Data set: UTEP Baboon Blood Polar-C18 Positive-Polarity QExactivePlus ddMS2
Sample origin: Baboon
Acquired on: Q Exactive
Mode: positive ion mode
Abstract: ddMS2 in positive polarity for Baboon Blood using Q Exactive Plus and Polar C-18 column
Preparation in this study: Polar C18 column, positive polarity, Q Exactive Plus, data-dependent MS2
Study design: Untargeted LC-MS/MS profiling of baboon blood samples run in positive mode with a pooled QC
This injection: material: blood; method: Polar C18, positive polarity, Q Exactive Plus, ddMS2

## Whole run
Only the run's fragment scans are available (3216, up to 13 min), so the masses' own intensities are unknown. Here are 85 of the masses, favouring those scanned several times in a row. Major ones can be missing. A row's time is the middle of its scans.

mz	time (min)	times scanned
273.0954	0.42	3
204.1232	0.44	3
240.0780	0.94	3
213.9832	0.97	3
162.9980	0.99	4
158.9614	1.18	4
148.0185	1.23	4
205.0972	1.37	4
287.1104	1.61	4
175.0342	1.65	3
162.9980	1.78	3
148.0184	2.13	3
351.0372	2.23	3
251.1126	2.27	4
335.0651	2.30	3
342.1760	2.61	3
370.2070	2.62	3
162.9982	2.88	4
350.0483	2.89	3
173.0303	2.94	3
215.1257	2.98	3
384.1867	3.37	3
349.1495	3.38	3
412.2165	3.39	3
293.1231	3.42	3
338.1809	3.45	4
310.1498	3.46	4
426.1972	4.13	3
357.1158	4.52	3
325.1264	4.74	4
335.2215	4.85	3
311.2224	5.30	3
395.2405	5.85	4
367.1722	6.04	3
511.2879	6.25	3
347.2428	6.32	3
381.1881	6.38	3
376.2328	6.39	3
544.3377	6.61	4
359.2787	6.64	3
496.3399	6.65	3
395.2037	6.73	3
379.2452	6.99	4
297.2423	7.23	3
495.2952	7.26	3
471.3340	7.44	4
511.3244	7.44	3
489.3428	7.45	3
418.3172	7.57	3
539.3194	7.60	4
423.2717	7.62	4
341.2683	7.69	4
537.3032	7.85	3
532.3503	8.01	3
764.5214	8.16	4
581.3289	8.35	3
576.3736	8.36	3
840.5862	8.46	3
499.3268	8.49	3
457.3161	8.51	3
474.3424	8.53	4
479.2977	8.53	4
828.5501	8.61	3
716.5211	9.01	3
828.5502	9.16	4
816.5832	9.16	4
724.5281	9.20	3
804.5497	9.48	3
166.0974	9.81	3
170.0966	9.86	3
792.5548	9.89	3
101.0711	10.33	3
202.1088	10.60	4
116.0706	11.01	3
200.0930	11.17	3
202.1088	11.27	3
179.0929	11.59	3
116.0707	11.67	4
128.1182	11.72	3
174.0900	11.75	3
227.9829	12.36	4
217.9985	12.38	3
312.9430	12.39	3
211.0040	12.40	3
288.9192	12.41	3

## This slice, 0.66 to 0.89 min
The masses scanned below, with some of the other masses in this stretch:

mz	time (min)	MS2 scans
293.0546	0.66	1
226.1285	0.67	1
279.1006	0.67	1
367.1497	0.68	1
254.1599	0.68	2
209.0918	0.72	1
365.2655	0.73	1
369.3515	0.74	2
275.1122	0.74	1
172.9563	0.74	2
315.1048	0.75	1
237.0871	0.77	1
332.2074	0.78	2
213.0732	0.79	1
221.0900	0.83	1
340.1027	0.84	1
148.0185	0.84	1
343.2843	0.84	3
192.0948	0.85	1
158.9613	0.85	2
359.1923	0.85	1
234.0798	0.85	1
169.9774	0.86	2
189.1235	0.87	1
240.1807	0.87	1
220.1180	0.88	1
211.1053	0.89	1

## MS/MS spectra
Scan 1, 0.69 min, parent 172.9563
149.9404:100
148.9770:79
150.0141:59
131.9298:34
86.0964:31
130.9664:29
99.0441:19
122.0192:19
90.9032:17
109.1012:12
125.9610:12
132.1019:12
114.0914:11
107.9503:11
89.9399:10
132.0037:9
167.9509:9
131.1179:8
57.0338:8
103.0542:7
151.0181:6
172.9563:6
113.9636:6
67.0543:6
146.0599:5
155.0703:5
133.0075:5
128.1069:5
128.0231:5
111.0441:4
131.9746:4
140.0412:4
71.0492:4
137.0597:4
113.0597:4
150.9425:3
Likely inorganic or metal-containing ion.

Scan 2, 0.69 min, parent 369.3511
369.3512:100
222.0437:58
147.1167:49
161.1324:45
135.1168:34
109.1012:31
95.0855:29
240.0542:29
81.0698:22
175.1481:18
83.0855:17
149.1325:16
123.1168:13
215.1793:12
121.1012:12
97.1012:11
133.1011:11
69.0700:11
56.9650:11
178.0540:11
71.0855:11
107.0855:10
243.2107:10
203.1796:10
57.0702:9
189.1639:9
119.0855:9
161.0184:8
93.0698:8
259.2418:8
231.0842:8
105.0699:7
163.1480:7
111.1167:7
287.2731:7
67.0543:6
Ion formula C27H45+; adduct and structure open. Likely class: Steroids and steroid derivatives.
Peak formulas, by exact mass:
  57.0702: C4H9+
  67.0543: C5H7+
  69.0700: C5H9+
  71.0855: C5H11+
  81.0698: C6H9+
  83.0855: C6H11+
  93.0698: C7H9+
  95.0855: C7H11+
  97.1012: C7H13+
  105.0699: C8H9+
  107.0855: C8H11+
  109.1012: C8H13+
  111.1167: C8H15+
  119.0855: C9H11+
  121.1012: C9H13+
  123.1168: C9H15+
  133.1011: C10H13+
  135.1168: C10H15+
  147.1167: C11H15+
  149.1325: C11H17+
  161.1324: C12H17+
  163.1480: C12H19+
  175.1481: C13H19+ (C14H26 lost)
  189.1639: C14H21+ (C13H24 lost)
  203.1796: C15H23+ (C12H22 lost)
  215.1793: C16H23+ (C11H22 lost)
  243.2107: C18H27+ (C9H18 lost)
  259.2418: C19H31+ (C8H14 lost)
  287.2731: C21H35+ (C6H10 lost)
  369.3512: C27H45+ precursor
Ranked candidates:
  Cholesterol, CC(C)CCCC(C)C1CCC2C3CC=C4CC(O)CCC4(C)C3CCC12C as [M+H-H2O]+: 0.27
  5-beta-cholestan-3-beta,6-beta-diol, CC(C)CCCC(C)C1CCC2C3CC(O)C4CC(O)CCC4(C)C3CCC12C as [M+H-2H2O]+: 0.10
  CC(C)CCCC(C)C1CCC2C3CCC4CC(O)CC(O)C4(C)C3CCC12C as [M+H-2H2O]+: 0.08
  5alpha-Hydroxycholesterol, CC(C)CCCC(C)C1CCC2C3CCC4(O)CC(O)CCC4(C)C3CCC12C as [M+H-2H2O]+: 0.08
  5alpha-cholestane-5,6beta-diol, CC(C)CCCC(C)C1CCC2C3CC(O)C4(O)CCCCC4(C)C3CCC12C as [M+H-2H2O]+: 0.06
  other: 0.41

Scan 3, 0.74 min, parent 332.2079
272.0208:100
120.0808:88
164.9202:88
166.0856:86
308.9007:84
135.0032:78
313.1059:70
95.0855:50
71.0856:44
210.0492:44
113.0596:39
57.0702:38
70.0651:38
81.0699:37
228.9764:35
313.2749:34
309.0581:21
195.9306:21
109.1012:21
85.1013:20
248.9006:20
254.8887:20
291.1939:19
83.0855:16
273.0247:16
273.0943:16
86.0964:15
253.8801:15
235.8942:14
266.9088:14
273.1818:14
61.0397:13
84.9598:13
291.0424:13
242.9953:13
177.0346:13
Fragments with one fitting formula: 120.0808 C8H10N+, 113.0596 C6H9O2+, 109.1012 C8H13+, 95.0855 C7H11+, 86.0964 C5H12N+, 85.1013 C6H13+, 83.0855 C6H11+, 81.0699 C6H9+, 71.0856 C5H11+, 70.0651 C4H8N+, 57.0702 C4H9+.

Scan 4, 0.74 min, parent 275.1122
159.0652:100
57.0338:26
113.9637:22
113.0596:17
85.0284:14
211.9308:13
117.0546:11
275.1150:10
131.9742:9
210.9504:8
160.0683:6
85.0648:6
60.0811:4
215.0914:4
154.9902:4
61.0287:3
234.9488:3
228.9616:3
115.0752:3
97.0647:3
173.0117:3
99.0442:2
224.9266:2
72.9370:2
Losses from the precursor: C6H10O5 to 113.0596. Fragments with one fitting formula: 117.0546 C5H9O3+, 113.0596 C6H9O2+, 85.0648 C5H9O+, 85.0284 C4H5O2+, 57.0338 C3H5O+. Tentative formulas, best first: C12H19O7+, score 0.39.

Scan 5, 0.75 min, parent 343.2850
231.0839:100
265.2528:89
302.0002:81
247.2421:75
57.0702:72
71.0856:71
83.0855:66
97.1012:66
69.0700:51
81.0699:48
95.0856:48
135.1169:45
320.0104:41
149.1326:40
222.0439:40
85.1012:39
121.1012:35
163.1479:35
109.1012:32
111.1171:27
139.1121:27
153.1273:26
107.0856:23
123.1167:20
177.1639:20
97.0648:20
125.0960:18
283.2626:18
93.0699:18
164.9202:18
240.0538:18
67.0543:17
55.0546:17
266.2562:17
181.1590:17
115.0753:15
Ion formula C20H39O4+; adduct and structure open. Likely class: Fatty Acyls.
Peak formulas, by exact mass:
  55.0546: C4H7+
  57.0702: C4H9+
  67.0543: C5H7+
  69.0700: C5H9+
  71.0856: C5H11+
  81.0699: C6H9+
  83.0855: C6H11+
  85.1012: C6H13+
  93.0699: C7H9+
  95.0856: C7H11+
  97.0648: C6H9O+
  97.1012: C7H13+
  107.0856: C8H11+
  109.1012: C8H13+
  111.1171: C8H15+
  115.0753: C6H11O2+
  121.1012: C9H13+
  123.1167: C9H15+
  125.0960: C8H13O+
  135.1169: C10H15+
  139.1121: C9H15O+
  149.1326: C11H17+
  153.1273: C10H17O+ (C10H22O3 lost)
  163.1479: C12H19+
  177.1639: C13H21+
  181.1590: C12H21O+ (C8H18O3 lost)
  247.2421: C18H31+
  265.2528: C18H33O+ (C2H6O3 lost)
  283.2626: C18H35O2+ (C2H4O2 lost)

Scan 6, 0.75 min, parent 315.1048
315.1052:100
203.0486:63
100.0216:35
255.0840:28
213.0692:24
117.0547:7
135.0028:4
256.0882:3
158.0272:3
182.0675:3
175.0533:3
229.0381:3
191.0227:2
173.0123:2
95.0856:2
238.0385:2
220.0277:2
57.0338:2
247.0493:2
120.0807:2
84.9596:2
Ion formula C12H20NaO8+; adduct and structure open. A better scan would help confirm this.

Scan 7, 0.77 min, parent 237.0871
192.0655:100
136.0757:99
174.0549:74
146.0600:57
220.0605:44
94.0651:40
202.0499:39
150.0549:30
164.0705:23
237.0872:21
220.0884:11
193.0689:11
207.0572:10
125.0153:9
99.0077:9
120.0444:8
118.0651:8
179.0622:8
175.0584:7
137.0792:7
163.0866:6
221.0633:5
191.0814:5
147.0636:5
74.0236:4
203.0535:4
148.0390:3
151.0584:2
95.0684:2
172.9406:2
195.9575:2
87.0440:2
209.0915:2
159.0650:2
[M+H]+ of Formylkynurenine (C11H12N2O4); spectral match. NC(CC(=O)c1ccccc1NC=O)C(=O)O. Belongs to Organic oxygen compounds / Organooxygen compounds.
Peak formulas, by exact mass:
  74.0236: C2H4NO2+ (C9H9NO2 lost)
  94.0651: C6H8N+ (C5H5NO4 lost)
  99.0077: C4H3O3+ (C7H10N2O lost)
  118.0651: C8H8N+ (C3H5NO4 lost)
  120.0444: C7H6NO+ (piece *c1ccccc1NC=O)
  136.0757: C8H10NO+ (C3H3NO3 lost)
  146.0600: C9H8NO+ (C2H5NO3 lost)
  148.0390: C8H6NO2+ (piece *C(=O)c1ccccc1NC=O)
  150.0549: C8H8NO2+ (piece *C(=O)c1ccccc1NC=O)
  163.0866: C9H11N2O+ (C2H2O3 lost)
  164.0705: C9H10NO2+ (piece *CC(=O)c1ccccc1NC=O)
  174.0549: C10H8NO2+ (CH5NO2 lost)
  191.0814: C10H11N2O2+ (CH2O2 lost)
  192.0655: C10H10NO3+ (CH3NO lost)
  202.0499: C11H8NO3+ (H2O + NH3 lost)
  220.0605: C11H10NO4+ (NH3 lost)
  237.0872: C11H13N2O4+ precursor

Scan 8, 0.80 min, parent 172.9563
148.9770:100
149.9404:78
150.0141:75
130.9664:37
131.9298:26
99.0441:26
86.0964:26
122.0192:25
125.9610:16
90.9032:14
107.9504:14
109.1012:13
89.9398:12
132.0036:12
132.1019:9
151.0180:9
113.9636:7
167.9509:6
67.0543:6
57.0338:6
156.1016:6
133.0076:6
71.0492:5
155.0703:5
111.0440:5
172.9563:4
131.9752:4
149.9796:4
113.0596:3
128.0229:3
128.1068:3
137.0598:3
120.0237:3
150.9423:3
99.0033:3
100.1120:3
Likely inorganic or metal-containing ion.

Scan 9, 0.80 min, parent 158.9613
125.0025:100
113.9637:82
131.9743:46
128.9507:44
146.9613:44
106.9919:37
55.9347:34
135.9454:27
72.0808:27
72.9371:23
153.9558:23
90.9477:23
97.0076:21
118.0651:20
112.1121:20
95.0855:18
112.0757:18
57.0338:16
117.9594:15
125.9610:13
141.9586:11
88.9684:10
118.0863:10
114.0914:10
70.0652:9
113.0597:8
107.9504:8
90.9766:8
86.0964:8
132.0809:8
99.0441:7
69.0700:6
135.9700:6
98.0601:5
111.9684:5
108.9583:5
Likely salt cluster ion.

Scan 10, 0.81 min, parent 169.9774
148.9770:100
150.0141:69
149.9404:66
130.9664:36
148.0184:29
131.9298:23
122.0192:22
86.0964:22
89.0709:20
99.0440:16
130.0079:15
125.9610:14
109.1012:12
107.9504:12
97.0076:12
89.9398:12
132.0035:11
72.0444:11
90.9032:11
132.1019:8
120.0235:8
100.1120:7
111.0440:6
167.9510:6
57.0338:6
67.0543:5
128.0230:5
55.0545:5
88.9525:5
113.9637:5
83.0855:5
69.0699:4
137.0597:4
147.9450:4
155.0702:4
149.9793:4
Likely inorganic or metal-containing ion. A better scan would help confirm this.

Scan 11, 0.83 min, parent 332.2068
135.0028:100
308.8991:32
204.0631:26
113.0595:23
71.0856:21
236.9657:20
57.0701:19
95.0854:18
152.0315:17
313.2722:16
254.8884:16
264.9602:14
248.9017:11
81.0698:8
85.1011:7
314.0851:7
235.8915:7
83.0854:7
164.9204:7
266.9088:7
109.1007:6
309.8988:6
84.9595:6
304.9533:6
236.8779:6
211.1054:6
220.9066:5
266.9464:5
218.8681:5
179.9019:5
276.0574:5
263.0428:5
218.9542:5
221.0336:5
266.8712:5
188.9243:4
Fragments with one fitting formula: 113.0595 C6H9O2+, 109.1007 C8H13+, 95.0854 C7H11+, 85.1011 C6H13+, 83.0854 C6H11+, 81.0698 C6H9+, 71.0856 C5H11+, 57.0701 C4H9+.

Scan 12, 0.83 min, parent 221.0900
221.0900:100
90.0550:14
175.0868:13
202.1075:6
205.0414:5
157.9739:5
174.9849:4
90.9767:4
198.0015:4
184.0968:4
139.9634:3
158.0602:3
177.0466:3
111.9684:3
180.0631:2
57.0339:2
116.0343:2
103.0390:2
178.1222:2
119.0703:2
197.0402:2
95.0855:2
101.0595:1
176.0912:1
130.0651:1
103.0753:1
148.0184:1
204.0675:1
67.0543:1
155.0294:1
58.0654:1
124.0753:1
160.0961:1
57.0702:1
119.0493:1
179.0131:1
Fragments with one fitting formula: 119.0703 C5H11O3+, 116.0343 C4H6NO3+, 103.0753 C5H11O2+, 103.0390 C4H7O3+, 101.0595 C5H9O2+, 95.0855 C7H11+, 90.0550 C3H8NO2+, 67.0543 C5H7+, 58.0654 C3H8N+, 57.0702 C4H9+, 57.0339 C3H5O+.

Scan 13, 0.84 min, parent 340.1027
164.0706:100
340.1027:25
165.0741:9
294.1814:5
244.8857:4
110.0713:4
C15H18NO8+; most likely C15H17NO8 as [M+H]+. No structure assigned. Likely class: Organooxygen compounds.
Peak formulas, by exact mass:
  164.0706: C9H10NO2+ (C6H8O6 lost)
  340.1027: C15H18NO8+ precursor
Ranked candidates for C15H17NO8 [M+H]+:
  O=C1CCc2cc(OC3OC(C(=O)O)C(O)C(O)C3O)ccc2N1: 0.14
  C=CC(=O)Nc1ccc(OC2OC(C(=O)O)C(O)C(O)C2O)cc1: 0.04
  5-Hydroxy-6-methoxyindole glucuronide, COc1cc2[nH]ccc2cc1OC1OC(C(=O)O)C(O)C(O)C1O: 0.04
  other: 0.78

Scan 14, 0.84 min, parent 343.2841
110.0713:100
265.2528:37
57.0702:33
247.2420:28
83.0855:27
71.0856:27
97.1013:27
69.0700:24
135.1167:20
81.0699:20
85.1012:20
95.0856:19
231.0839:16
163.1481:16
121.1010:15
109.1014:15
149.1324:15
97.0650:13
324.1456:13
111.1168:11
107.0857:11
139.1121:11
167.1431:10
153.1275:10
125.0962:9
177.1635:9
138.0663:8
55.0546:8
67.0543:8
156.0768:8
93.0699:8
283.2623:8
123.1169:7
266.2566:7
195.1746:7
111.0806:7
Ion formula C20H39O4+; adduct and structure open. Likely class: Fatty Acyls.
Peak formulas, by exact mass:
  55.0546: C4H7+
  57.0702: C4H9+
  67.0543: C5H7+
  69.0700: C5H9+
  71.0856: C5H11+
  81.0699: C6H9+
  83.0855: C6H11+
  85.1012: C6H13+
  93.0699: C7H9+
  95.0856: C7H11+
  97.0650: C6H9O+
  97.1013: C7H13+
  107.0857: C8H11+
  109.1014: C8H13+
  111.0806: C7H11O+
  111.1168: C8H15+
  121.1010: C9H13+
  123.1169: C9H15+
  125.0962: C8H13O+
  135.1167: C10H15+
  139.1121: C9H15O+
  149.1324: C11H17+
  153.1275: C10H17O+ (C10H22O3 lost)
  163.1481: C12H19+
  167.1431: C11H19O+ (C9H20O3 lost)
  177.1635: C13H21+
  195.1746: C13H23O+ (C7H16O3 lost)
  247.2420: C18H31+
  265.2528: C18H33O+ (C2H6O3 lost)
  283.2623: C18H35O2+ (C2H4O2 lost)

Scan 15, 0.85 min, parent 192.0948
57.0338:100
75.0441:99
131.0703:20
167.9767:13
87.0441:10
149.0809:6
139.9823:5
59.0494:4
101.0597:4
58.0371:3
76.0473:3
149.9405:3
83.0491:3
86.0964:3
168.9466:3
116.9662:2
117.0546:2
C8H15O5+; most likely C8H14O5 as [M+H]+. No structure assigned. The selected precursor is its M+1 isotope peak.

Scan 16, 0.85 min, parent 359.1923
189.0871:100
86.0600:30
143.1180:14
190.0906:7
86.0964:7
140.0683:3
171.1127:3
C15H27N4O6+; most likely C15H26N4O6 as [M+H]+. No structure assigned. Likely class: Carboxylic acids and derivatives.
Peak formulas, by exact mass:
  86.0600: C4H8NO+
  86.0964: C5H12N+
  143.1180: C7H15N2O+
  189.0871: C7H13N2O4+ (C8H14N2O2 lost)
Ranked candidates for C15H26N4O6 [M+H]+:
  CC(C)CC(NC(=O)CN)C(=O)N1CC(O)CC1C(=O)NCC(=O)O (in silico): 0.10
  CCC(C)C(NC(=O)CN)C(=O)N1CC(O)CC1C(=O)NCC(=O)O (in silico): 0.04
  other: 0.86

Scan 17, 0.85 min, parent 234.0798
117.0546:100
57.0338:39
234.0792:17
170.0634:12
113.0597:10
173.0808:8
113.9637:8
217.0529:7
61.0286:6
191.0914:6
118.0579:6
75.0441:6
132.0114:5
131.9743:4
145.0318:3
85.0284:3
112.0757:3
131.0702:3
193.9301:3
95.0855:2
Ion formula probably C9H16NO4S+.
Peak formulas, by exact mass:
  57.0338: C3H5O+ (C6H11NO3S lost)
  61.0286: C2H5O2+ (C7H11NO2S lost)
  75.0441: C3H7O2+ (C6H9NO2S lost)
  113.0597: C6H9O2+ (C3H7NO2S lost)
  113.9637: C3NO2S+
  117.0546: C5H9O3+ (C4H7NOS lost)
  132.0114: C4H6NO2S+ (C5H10O2 lost)
  170.0634: C8H12NOS+ (CH2O2 + H2O lost)
  173.0808: C8H13O4+ (CH3NS lost)
  217.0529: C9H13O4S+ (NH3 lost)
  234.0792: C9H16NO4S+ precursor

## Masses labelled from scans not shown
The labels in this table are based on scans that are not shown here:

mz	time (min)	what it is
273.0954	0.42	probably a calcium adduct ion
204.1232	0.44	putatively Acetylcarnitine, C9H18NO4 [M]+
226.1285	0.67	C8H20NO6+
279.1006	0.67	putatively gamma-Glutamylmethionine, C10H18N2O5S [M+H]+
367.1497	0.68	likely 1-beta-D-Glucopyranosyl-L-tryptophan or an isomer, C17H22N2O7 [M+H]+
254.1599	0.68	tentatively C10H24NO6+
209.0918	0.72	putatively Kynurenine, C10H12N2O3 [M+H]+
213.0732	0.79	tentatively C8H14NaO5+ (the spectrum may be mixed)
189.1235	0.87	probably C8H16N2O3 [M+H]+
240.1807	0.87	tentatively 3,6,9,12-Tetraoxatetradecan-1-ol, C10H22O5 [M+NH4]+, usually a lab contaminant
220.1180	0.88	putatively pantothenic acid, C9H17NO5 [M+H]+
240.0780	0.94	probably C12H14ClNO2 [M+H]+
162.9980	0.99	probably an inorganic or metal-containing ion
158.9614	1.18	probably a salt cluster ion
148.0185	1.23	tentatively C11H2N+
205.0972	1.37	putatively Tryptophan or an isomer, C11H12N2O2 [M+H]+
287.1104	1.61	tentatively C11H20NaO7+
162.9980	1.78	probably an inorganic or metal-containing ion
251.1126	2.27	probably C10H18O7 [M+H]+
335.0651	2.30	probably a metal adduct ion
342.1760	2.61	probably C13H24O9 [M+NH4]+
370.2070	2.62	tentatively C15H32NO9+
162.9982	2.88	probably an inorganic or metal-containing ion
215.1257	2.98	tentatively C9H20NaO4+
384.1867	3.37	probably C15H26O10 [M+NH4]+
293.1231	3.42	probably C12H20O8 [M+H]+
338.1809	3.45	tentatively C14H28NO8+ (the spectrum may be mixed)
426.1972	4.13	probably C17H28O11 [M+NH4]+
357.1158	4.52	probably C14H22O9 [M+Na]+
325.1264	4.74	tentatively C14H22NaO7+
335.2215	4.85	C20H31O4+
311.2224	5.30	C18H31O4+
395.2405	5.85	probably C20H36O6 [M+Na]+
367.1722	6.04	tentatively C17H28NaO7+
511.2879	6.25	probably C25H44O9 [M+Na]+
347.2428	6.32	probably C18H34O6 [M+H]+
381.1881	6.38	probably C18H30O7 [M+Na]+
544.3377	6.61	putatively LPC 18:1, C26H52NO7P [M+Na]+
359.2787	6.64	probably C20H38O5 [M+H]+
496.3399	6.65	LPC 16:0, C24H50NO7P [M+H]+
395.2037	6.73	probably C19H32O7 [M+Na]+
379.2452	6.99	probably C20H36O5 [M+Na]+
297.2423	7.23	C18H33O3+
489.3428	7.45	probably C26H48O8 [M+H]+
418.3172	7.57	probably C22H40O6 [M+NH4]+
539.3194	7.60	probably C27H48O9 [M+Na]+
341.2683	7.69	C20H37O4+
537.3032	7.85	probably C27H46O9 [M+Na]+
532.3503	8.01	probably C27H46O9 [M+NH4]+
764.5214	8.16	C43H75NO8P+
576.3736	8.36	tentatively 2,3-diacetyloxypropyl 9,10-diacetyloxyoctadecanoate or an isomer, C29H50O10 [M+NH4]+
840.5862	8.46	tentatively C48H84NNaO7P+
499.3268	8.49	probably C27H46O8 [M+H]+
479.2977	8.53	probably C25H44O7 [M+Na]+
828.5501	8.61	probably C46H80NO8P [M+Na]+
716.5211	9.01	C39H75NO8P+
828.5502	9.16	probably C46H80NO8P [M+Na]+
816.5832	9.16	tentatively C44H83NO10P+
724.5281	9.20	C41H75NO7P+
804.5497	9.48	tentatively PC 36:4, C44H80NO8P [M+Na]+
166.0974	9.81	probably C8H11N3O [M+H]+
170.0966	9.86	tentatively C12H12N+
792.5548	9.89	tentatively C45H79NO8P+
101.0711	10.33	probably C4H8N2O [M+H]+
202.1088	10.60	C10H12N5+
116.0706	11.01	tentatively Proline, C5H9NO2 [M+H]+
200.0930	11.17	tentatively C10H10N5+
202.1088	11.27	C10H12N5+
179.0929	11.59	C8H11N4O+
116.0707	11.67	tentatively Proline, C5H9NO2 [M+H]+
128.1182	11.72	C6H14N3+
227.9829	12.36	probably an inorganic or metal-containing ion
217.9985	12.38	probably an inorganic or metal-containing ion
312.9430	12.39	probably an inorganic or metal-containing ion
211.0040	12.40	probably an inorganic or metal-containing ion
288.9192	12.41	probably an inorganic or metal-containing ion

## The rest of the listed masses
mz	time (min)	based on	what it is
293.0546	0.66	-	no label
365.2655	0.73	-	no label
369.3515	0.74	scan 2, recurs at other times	C27H45+ (perhaps background, or a peak's tail)
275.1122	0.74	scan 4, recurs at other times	no label (perhaps background, or a peak's tail)
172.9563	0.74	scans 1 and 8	probably an inorganic or metal-containing ion
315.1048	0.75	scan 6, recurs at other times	probably C12H20NaO8+ (perhaps background, or a peak's tail)
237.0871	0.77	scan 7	putatively Formylkynurenine, C11H12N2O4 [M+H]+
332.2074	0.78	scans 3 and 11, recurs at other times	no label (perhaps background, or a peak's tail)
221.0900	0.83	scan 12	no label
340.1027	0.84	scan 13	probably C15H17NO8 [M+H]+
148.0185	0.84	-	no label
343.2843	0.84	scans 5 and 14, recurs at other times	C20H39O4+ (perhaps background, or a peak's tail)
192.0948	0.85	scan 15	perhaps an isotope peak of C8H15O5+
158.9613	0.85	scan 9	probably a salt cluster ion
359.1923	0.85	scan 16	probably C15H26N4O6 [M+H]+
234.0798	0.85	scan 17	tentatively C9H16NO4S+
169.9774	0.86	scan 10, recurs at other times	probably an inorganic or metal-containing ion (perhaps background, or a peak's tail)
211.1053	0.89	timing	probably [M+Na]+ of the molecule that gives 189.1235 (C8H16N2O3)
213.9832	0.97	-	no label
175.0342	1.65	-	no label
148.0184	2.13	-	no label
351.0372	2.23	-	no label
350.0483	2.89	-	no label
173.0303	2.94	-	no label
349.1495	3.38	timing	probably [M+H-H2O]+ of the molecule that gives 384.1867 (C15H26O10)
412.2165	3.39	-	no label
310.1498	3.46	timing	probably [M+NH4]+ of the molecule that gives 293.1231 (C12H20O8)
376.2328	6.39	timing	probably [M+NH4]+ of the molecule that gives 381.1881 (C18H30O7)
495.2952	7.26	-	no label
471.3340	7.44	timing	probably [M+H-H2O]+ of the molecule that gives 489.3428 (C26H48O8)
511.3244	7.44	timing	probably [M+Na]+ of the molecule that gives 489.3428 (C26H48O8)
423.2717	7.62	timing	probably [M+Na]+ of the molecule that gives 418.3172 (C22H40O6)
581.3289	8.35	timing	probably [M+Na]+ of the molecule that gives 576.3736 (C29H50O10)
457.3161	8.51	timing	probably [M+H]+ of the molecule that gives 479.2977 (C25H44O7)
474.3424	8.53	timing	probably [M+NH4]+ of the molecule that gives 479.2977 (C25H44O7)
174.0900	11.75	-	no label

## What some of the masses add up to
- At 0.87 min, 2 masses probably come from one molecule, C8H16N2O3: 189.1235 [M+H]+ and 211.1053 [M+Na]+.
- At 3.37 min, 2 masses probably come from one molecule, C15H26O10: 384.1867 [M+NH4]+ and 349.1495 [M+H-H2O]+.
- At 3.42 min, 2 masses probably come from one molecule, C12H20O8: 293.1231 [M+H]+ and 310.1498 [M+NH4]+.
- At 6.38 min, 2 masses probably come from one molecule, C18H30O7: 381.1881 [M+Na]+ and 376.2328 [M+NH4]+.
- At 7.45 min, 3 masses probably come from one molecule, C26H48O8: 489.3428 [M+H]+, 511.3244 [M+Na]+ and 471.3340 [M+H-H2O]+.
- At 7.57 min, 2 masses probably come from one molecule, C22H40O6: 418.3172 [M+NH4]+ and 423.2717 [M+Na]+.
- At 8.36 min, 2 masses probably come from one molecule, tentatively 2,3-diacetyloxypropyl 9,10-diacetyloxyoctadecanoate or an isomer (C29H50O10): 576.3736 [M+NH4]+ and 581.3289 [M+Na]+.
- At 8.53 min, 3 masses probably come from one molecule, C25H44O7: 479.2977 [M+Na]+, 457.3161 [M+H]+ and 474.3424 [M+NH4]+.